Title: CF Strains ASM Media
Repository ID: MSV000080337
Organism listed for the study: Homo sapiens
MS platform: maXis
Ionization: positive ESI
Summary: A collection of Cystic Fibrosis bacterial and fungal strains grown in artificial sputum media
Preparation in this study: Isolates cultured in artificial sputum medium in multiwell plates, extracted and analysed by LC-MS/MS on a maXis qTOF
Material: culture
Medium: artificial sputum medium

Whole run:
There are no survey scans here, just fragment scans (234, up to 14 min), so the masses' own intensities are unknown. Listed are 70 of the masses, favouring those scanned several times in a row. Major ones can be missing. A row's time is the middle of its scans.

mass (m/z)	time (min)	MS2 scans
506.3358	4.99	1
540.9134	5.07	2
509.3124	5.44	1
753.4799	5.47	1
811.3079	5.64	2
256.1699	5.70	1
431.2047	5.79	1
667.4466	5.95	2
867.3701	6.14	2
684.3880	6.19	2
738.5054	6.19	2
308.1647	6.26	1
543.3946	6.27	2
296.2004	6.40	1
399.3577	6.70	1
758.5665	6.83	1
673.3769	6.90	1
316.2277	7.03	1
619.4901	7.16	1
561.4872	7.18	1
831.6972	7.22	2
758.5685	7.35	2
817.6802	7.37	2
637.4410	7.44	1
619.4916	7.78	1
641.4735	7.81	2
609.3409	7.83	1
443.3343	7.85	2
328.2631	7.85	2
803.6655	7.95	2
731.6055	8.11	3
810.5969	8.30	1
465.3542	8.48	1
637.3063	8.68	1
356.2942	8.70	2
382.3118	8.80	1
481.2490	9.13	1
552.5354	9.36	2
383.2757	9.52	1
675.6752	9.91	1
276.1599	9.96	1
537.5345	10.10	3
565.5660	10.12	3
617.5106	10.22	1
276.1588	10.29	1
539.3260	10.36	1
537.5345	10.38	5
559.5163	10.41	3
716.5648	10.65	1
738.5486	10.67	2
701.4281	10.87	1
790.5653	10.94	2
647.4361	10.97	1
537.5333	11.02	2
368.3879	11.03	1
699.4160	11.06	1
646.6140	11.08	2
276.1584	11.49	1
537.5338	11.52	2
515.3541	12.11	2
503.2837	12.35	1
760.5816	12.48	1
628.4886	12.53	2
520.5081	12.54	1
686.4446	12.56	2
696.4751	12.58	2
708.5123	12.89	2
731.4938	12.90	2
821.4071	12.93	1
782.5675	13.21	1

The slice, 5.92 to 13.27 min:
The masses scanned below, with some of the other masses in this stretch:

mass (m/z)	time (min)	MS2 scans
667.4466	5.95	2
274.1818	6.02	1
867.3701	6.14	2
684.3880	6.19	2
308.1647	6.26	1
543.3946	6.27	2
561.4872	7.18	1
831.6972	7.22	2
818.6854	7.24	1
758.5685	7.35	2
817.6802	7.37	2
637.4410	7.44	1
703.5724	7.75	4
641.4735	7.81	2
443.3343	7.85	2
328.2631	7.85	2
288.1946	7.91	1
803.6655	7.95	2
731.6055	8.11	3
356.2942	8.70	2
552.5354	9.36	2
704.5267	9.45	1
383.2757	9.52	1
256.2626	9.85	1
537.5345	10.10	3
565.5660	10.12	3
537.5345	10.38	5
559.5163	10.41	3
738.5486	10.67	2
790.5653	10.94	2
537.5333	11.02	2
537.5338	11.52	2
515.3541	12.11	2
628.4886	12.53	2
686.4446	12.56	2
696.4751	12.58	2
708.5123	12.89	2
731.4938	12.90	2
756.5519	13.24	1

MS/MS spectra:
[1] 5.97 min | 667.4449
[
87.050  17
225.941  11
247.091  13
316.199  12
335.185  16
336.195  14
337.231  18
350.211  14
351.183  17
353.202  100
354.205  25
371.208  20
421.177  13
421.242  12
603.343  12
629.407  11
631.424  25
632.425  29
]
Neutral losses: 2 H2O to 631.424.

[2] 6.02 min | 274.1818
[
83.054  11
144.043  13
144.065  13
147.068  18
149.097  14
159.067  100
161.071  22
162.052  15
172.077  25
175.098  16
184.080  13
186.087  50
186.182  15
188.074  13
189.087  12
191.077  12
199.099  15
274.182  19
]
Likely formula C17H23NO2 ([M+H]+, ion C17H24NO2+). Much of the strong signal is not assigned to this ion.

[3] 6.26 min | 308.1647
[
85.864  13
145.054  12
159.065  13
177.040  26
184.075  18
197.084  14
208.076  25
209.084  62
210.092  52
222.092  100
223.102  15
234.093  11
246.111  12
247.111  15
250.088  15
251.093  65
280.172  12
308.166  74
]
Likely formula C20H21NO2 ([M+H]+, ion C20H22NO2+). Confidence 0.80.
Peak formulas, by exact mass:
308.166: precursor
250.088: C16H12NO2+ (C4H10 lost)
247.111: C18H15O+ (C2H7NO lost)
234.093: C16H12NO+ (C4H10O lost)
222.092: C15H12NO+ (C5H10O lost)
210.092: C14H12NO+ (C6H10O lost)
208.076: C14H10NO+
184.075: C12H10NO+
Chance of each structure for C20H21NO2 [M+H]+:
5-butyl-2-(4-methoxyphenyl)-1H-indole-3-carbaldehyde, CCCCc1ccc2[nH]c(-c3ccc(OC)cc3)c(C=O)c2c1 (0.14)
5-butan-2-yl-2-(4-methoxyphenyl)-1H-indole-3-carbaldehyde, CCC(C)c1ccc2[nH]c(-c3ccc(OC)cc3)c(C=O)c2c1 (0.04)
CCCn1c2cc(O)c(CC)cc2c2c3c(ccc21)C(=O)CC3 (0.03)
other (0.79)

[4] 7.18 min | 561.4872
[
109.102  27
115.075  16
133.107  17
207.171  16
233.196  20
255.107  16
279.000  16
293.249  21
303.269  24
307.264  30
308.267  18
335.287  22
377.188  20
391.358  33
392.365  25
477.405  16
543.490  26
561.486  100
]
Tentative composition C36H65O4+. This scan alone may not settle the call. Much of the strong signal is not assigned to this ion.

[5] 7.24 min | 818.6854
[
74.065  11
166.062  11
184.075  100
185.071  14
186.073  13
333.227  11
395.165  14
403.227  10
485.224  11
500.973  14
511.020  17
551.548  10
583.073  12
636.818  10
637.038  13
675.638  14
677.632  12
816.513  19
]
A weak lead: PC O-38:2, C46H90NO7P, [M+NH4]+. The selected precursor is its M+1 isotope peak. Confidence 0.62.

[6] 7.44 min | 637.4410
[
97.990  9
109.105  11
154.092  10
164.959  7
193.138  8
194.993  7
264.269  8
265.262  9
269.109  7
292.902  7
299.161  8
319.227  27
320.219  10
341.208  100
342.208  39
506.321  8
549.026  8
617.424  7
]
Tentative composition C35H61N2O8+. Confidence 0.60.
Peak formulas, by exact mass:
342.208: C21H28NO3+
341.208: C17H29N2O5+
319.227: C20H31O3+
299.161: C14H23N2O5+
269.109: C19H13N2+
265.262: C17H33N2+
264.269: C18H34N+

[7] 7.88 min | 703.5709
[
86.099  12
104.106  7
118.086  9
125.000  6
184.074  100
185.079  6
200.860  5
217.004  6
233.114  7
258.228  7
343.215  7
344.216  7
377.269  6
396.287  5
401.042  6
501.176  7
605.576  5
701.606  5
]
A weak lead: SM 34:1;O2, C39H79N2O6P, [M+H]+. Confidence 0.55.
Peak formulas, by exact mass:
605.576: C35H78N2O3P+ (C4H2O3 lost)
396.287: C19H43NO5P+
184.074: C5H15NO4P+
125.000: C2H6O4P+
118.086: C5H12NO2+

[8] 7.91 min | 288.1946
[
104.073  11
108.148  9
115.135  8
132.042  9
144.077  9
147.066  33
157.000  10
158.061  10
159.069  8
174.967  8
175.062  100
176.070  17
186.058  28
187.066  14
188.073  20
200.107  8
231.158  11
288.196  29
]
Tentative composition C18H26NO2+.

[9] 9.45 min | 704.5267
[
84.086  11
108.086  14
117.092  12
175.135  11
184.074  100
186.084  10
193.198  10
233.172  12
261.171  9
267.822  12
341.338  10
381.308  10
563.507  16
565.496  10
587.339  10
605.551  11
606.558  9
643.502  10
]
Tentative composition C38H75NO8P+. Confidence 0.75. Class: Glycerophospholipids.
Peak formulas, by exact mass:
565.496: C32H70O5P+
563.507: C36H67O4+
261.171: C13H25O5+
117.092: C6H13O2+

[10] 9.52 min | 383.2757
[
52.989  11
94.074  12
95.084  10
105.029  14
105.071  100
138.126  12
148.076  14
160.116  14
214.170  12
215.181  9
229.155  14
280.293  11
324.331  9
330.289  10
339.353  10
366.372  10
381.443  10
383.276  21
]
By mass alone: 105.071 C8H9+.

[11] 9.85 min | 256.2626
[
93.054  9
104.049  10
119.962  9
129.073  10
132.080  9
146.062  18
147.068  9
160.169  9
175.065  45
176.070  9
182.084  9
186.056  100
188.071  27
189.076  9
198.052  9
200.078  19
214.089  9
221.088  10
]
By mass alone: 160.169 C9H22NO+.

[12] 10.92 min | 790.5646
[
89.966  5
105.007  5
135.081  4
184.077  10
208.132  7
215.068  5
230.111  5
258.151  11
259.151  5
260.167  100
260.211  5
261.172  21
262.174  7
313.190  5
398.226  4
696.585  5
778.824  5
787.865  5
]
Tentative composition C42H81NO10P+. This scan alone may not settle the call. Confidence 0.76.
Peak formulas, by exact mass:
215.068: C6H16O6P+
208.132: C12H18NO2+
184.077: C12H10NO+
135.081: C9H11O+

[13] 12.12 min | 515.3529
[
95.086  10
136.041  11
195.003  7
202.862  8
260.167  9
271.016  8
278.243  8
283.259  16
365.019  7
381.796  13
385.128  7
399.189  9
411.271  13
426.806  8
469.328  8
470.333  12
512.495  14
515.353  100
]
Neutral losses: CH3NO to 470.333. By mass alone: 95.086 C7H11+.

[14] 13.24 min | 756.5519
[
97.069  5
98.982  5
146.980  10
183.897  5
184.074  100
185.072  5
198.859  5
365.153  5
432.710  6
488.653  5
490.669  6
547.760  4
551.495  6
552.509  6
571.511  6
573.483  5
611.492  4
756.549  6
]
Likely formula C42H78NO8P ([M+H]+, ion C42H79NO8P+). Confidence 0.75.
Peak formulas, by exact mass:
756.549: precursor
571.511: C38H67O3+
184.074: C5H15NO4P+

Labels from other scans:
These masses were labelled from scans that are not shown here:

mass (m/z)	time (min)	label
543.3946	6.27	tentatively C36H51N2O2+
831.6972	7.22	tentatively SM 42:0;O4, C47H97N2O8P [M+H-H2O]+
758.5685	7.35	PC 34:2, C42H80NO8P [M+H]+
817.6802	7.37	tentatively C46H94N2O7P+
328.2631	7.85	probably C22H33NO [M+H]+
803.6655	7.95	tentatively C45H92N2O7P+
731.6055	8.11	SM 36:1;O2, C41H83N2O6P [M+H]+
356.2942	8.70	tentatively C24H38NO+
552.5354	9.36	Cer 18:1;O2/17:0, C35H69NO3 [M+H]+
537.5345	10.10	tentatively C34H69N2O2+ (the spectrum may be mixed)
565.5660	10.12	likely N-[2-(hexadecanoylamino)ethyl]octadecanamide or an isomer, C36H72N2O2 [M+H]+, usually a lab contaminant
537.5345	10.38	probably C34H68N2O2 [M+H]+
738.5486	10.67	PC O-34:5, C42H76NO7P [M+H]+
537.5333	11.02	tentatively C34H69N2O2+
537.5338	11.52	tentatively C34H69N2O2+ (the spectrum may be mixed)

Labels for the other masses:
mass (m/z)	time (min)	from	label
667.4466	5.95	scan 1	unlabelled
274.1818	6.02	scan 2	probably C17H23NO2 [M+H]+ (the spectrum may be mixed)
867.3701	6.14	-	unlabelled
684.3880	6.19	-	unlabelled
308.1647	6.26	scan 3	probably C20H21NO2 [M+H]+
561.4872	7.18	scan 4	tentatively C36H65O4+ (the spectrum may be mixed)
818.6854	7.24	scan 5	perhaps an isotope peak of C46H94N2O7P+
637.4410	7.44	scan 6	tentatively C35H61N2O8+
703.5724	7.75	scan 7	tentatively SM 34:1;O2, C39H79N2O6P [M+H]+
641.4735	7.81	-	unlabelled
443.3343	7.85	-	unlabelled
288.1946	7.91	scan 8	tentatively C18H26NO2+
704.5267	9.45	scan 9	tentatively C38H75NO8P+
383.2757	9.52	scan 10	unlabelled
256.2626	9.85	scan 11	unlabelled
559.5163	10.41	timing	probably [M+Na]+ of the molecule that gives 537.5345 (C34H68N2O2)
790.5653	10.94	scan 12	tentatively C42H81NO10P+
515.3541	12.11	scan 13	unlabelled
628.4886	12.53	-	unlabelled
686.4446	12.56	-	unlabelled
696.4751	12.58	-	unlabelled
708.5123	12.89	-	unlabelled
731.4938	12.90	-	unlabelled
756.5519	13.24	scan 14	probably C42H78NO8P [M+H]+

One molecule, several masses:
- At 10.38 min, 2 masses probably come from one molecule, C34H68N2O2: 537.5345 [M+H]+ and 559.5163 [M+Na]+.